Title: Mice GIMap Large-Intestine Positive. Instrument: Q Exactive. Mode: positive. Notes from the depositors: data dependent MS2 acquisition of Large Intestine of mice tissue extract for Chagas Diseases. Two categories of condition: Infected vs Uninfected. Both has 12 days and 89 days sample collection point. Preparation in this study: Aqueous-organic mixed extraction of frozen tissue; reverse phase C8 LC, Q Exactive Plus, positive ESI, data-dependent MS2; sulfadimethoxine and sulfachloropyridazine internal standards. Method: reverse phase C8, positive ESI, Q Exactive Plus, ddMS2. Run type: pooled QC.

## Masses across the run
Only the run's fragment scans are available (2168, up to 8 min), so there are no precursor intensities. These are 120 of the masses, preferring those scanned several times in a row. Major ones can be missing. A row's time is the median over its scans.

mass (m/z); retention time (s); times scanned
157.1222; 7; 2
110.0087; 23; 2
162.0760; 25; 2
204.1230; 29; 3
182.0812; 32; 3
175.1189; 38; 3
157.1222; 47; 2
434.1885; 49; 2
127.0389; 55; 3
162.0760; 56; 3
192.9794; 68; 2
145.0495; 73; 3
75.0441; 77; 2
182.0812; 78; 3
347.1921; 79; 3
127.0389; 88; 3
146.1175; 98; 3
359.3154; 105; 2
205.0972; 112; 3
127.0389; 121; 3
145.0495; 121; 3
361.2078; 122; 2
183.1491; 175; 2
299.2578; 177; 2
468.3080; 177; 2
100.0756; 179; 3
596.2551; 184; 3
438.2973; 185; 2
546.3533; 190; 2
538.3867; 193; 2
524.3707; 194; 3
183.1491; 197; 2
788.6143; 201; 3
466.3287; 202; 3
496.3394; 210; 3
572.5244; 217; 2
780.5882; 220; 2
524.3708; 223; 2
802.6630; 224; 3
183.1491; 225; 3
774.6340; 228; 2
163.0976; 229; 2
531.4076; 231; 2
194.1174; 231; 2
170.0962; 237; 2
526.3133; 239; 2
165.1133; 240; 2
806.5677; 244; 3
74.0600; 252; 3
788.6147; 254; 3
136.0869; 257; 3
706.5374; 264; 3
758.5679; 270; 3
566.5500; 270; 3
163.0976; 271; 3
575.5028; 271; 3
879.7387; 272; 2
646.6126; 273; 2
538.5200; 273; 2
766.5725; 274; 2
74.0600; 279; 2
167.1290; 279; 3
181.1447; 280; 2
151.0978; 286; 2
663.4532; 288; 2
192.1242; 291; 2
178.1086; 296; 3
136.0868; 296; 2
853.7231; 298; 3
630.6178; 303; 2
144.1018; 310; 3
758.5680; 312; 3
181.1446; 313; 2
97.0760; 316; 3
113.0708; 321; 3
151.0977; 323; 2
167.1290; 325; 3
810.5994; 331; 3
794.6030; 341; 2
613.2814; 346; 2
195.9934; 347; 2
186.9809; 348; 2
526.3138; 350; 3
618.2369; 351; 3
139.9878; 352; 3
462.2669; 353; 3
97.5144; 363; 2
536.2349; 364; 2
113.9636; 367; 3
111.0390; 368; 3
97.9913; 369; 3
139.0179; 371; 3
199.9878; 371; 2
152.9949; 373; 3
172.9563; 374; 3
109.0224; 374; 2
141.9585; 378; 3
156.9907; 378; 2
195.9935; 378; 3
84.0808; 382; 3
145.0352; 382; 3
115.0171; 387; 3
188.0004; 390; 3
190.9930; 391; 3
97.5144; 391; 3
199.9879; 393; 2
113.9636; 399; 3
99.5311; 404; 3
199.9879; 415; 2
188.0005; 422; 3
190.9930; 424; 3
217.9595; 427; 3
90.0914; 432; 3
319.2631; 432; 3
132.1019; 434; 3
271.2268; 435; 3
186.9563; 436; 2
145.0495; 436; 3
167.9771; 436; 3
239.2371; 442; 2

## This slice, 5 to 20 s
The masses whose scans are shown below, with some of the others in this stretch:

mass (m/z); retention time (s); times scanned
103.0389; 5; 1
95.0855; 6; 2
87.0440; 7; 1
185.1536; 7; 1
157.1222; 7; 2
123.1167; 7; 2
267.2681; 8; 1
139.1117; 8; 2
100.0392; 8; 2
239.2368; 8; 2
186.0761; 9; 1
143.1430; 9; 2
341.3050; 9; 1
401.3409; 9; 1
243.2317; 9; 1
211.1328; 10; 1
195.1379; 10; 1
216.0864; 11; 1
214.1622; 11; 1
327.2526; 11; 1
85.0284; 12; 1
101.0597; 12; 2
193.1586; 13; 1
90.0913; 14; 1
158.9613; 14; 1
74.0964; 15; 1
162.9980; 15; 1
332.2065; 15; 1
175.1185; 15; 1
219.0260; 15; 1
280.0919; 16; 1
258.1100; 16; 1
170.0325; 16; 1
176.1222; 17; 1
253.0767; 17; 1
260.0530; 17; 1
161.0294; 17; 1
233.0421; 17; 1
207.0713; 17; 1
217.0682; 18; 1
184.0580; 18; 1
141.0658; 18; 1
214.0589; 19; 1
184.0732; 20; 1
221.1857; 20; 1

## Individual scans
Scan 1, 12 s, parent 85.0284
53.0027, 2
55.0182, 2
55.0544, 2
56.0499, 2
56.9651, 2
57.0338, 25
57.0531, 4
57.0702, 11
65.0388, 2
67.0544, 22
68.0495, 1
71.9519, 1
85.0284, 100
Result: Mass differences fit CO to 57.0338. Peaks explained: 57.0338 C3H5O+, 53.0027 C3HO+. Ion formula C4H5O2+; adduct and structure open. May be an in-source fragment.

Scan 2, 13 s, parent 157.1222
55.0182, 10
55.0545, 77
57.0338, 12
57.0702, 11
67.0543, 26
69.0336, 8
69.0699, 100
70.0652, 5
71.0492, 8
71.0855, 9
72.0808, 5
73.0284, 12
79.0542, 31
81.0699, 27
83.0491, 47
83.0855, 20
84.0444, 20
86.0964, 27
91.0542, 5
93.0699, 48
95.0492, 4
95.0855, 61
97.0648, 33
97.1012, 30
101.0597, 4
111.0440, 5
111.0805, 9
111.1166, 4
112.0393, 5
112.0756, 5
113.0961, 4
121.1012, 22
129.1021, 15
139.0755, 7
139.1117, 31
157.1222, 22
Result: Mass differences fit H2O to 139.1117, 2 H2O to 121.1012, C2H4O2 to 97.1012. By mass alone: 97.0648 C6H9O+, 95.0855 C7H11+, 83.0491 C5H7O+, 69.0699 C5H9+, 55.0545 C4H7+. Formula: undetermined. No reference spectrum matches.

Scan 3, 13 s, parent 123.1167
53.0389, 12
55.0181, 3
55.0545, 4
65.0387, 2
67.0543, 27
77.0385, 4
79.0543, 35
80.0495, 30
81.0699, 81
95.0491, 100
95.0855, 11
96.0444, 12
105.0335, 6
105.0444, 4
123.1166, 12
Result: Mass differences fit C2H4 to 95.0855, C3H6 to 81.0699, C4H8 to 67.0543. Fragment formulas: 81.0699 C6H9+, 79.0543 C6H7+, 67.0543 C5H7+, 53.0389 C4H5+. Ion formula C9H15+; adduct and structure open.

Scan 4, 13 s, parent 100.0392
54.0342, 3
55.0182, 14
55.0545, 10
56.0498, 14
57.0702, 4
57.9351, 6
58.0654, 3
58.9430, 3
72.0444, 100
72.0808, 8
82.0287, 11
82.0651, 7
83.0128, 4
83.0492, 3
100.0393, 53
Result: Mass differences fit H2O to 82.0287, CO to 72.0444, CO2 to 56.0498, CH3NO to 55.0182. Tentatively Succinimide, O=C1CCC(=O)N1 (C4H5NO2, [M+H]+).
Chance of each structure for C4H5NO2 [M+H]+:
- Succinimide, O=C1CCC(=O)N1: 0.56
- 5-iminooxolan-2-one, N=C1CCC(=O)O1: 0.12
- not listed: 0.32

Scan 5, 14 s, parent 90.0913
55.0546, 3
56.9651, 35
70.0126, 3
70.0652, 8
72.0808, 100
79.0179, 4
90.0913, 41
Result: Mass differences fit H2O to 72.0808. [M+H]+ of C4H11NO; a weak lead is Dimethylethanolamine, CN(C)CCO or something close to it.
Chance of each structure for C4H11NO [M+H]+:
- Dimethylethanolamine, CN(C)CCO: 0.49
- not listed: 0.51

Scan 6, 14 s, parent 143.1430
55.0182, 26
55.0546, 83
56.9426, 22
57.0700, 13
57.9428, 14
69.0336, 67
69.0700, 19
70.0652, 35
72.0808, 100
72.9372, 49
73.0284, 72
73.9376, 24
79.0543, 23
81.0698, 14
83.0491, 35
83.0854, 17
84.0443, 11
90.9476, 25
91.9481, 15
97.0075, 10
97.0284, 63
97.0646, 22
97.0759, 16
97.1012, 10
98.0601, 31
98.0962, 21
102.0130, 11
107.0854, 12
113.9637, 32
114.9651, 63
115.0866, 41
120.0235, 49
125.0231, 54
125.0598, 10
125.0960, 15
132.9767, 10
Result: By mass alone: 98.0962 C6H12N+, 72.0808 C4H10N+, 70.0652 C4H8N+, 69.0700 C5H9+, 55.0546 C4H7+. Commonly read as 70.0652 (proline immonium), though other structures fit. Formula: undetermined. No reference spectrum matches.

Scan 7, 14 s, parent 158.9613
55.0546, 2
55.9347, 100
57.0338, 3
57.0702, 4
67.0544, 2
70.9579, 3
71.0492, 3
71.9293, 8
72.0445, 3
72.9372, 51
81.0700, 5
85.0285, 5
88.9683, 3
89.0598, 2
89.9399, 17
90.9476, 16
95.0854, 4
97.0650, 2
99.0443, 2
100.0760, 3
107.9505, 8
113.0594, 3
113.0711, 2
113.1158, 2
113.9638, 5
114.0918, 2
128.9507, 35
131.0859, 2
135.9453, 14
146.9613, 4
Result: Likely salt cluster ion.

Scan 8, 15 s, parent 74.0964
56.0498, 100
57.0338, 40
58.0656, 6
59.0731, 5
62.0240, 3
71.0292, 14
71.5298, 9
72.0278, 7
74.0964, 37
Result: Best ion formula, uncertain: C4H12N+. Some main peaks are unassigned, so the spectrum may be mixed.

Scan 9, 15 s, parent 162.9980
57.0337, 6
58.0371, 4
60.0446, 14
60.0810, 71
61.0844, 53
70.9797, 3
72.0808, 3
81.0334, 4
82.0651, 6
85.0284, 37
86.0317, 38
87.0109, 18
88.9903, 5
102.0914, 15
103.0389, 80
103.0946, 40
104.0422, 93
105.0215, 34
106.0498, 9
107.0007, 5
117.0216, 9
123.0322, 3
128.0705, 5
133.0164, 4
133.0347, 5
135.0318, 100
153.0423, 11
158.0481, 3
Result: Likely inorganic or metal-containing ion. A better scan would help confirm this.

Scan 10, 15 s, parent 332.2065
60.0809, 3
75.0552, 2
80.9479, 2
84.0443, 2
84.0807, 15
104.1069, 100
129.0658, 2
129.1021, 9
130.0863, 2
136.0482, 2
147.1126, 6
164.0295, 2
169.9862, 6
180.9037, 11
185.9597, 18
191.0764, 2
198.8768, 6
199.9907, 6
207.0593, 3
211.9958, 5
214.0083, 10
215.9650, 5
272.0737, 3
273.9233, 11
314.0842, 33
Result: By mass alone: 147.1126 C6H15N2O2+, 129.1021 C6H13N2O+, 104.1069 C5H14NO+, 84.0807 C5H10N+. Commonly read as 104.1069 (choline), though other structures fit. Formula: undetermined. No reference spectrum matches.

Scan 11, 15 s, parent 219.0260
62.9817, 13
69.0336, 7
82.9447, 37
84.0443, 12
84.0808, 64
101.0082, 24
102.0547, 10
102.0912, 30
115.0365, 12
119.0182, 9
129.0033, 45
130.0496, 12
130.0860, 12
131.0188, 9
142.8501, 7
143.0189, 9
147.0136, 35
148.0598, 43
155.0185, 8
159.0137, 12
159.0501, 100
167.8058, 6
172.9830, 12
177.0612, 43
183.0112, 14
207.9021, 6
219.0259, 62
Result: By mass alone: 130.0496 C5H8NO3+, 102.0547 C4H8NO2+, 84.0443 C4H6NO+, 69.0336 C4H5O+. Formula: undetermined. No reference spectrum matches.

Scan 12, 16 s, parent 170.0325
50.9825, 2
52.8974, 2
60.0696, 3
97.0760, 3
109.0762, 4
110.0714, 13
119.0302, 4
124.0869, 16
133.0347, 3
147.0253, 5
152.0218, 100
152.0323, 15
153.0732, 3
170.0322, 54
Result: Mass differences fit H2O to 152.0218. [M+K]+ of C4H9N3O2, probably Creatine, CN(CC(=O)O)C(=N)N. Another ion of the same compound would help confirm this.

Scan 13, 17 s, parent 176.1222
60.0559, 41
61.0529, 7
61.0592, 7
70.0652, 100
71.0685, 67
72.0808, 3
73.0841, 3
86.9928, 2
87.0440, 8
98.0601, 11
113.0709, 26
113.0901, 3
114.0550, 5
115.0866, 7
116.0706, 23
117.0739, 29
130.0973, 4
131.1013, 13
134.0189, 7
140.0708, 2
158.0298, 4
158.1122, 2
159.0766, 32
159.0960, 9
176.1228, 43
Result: Mass differences fit CH3NO to 131.1013. Tentatively Arginine, NC(N)=NCCCC(N)C(=O)O (C6H14N4O2, [M+H]+). Likely class: Carboxylic acids and derivatives. What was isolated is the M+1 isotope of that ion.

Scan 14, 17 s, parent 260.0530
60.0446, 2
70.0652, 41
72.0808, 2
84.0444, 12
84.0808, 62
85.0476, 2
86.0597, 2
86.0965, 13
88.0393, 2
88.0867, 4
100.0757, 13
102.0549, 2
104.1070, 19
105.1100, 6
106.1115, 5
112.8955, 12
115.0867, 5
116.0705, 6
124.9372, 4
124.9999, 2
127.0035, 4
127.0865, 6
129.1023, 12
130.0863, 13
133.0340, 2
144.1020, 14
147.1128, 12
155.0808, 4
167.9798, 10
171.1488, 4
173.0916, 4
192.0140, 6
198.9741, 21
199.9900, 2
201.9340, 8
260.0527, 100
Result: Best ion formula, uncertain: C6H15NO8P+. The call may need more than this one scan.
Chance of each structure for C6H14NO8P [M+H]+:
- glycero-3-phosphoserine, NC(COP(=O)(O)OCC(O)CO)C(=O)O: 0.46
- not listed: 0.54

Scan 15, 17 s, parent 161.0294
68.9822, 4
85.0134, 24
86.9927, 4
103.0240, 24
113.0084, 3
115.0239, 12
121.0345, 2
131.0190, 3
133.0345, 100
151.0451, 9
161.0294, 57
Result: Reads as magnesium adduct ion (MgC4H9O5+).

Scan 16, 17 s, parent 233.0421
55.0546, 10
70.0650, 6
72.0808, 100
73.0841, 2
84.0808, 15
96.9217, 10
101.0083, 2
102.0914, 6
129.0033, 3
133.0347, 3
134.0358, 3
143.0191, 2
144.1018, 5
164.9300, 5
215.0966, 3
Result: By mass alone: 84.0808 C5H10N+, 72.0808 C4H10N+, 70.0650 C4H8N+, 55.0546 C4H7+. Formula: undetermined. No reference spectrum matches.

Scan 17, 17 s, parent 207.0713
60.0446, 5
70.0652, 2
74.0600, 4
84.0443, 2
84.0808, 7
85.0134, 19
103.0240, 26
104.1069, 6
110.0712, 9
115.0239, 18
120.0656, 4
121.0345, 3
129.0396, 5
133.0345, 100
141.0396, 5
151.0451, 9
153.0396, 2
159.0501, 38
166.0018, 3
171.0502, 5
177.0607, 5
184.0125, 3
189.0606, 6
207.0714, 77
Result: Formula: undetermined. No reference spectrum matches.

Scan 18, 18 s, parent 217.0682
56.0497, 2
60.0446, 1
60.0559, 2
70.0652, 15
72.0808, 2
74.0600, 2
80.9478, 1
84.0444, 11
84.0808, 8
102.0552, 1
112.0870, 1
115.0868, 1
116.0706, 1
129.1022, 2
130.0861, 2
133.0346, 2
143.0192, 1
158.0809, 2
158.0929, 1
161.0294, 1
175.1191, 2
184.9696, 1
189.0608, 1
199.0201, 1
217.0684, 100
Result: By mass alone: 84.0444 C4H6NO+, 74.0600 C3H8NO+, 70.0652 C4H8N+, 60.0446 C2H6NO+, 56.0497 C3H6N+. Commonly read as 84.0444 (glutamate or glutamine fragment), 70.0652 (proline immonium), though other structures fit. Formula: undetermined. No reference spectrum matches.

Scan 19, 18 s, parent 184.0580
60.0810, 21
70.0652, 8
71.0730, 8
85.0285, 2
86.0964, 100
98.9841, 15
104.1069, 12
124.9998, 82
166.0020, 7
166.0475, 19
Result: Mass differences fit H2O to 166.0475. Best ion formula, uncertain: C6H11NNaO4+.

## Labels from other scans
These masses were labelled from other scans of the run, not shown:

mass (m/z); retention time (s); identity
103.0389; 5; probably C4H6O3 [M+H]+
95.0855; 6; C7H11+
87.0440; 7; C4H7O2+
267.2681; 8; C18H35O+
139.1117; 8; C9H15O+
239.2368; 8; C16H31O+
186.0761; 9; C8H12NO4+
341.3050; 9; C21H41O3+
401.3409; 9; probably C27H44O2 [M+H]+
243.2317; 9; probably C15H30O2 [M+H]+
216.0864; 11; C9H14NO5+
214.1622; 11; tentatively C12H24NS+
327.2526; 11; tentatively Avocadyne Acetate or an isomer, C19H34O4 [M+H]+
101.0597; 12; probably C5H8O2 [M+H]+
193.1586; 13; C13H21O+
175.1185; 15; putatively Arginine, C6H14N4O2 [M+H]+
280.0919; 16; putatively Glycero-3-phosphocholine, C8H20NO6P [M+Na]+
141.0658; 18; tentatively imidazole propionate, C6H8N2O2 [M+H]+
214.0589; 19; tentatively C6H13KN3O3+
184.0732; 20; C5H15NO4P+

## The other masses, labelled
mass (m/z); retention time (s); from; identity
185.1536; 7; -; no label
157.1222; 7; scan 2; no label
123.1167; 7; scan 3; C9H15+
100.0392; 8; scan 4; tentatively Succinimide, C4H5NO2 [M+H]+
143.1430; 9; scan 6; no label
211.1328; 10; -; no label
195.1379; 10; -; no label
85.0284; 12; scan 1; probably C4H5O2+
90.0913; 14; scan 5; tentatively Dimethylethanolamine or an isomer, C4H11NO [M+H]+
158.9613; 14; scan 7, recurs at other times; probably a salt cluster ion (perhaps background, or a peak's tail)
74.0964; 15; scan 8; tentatively C4H12N+ (the spectrum may be mixed)
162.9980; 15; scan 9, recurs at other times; probably an inorganic or metal-containing ion (perhaps background, or a peak's tail)
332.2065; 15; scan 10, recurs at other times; no label (perhaps background, or a peak's tail)
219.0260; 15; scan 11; no label
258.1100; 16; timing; probably [M+H]+ of the molecule that gives 280.0919 (putatively Glycero-3-phosphocholine)
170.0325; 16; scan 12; likely Creatine, C4H9N3O2 [M+K]+
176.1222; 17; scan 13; perhaps an isotope peak of C6H15N4O2+
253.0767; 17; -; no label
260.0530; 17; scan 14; tentatively C6H15NO8P+
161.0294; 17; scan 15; probably a magnesium adduct ion
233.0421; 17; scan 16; no label
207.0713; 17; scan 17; no label
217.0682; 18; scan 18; no label
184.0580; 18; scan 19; tentatively C6H11NNaO4+
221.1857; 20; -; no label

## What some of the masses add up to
- At 16 s, 2 masses probably come from one molecule, putatively Glycero-3-phosphocholine (C8H20NO6P): 280.0919 [M+Na]+ and 258.1100 [M+H]+.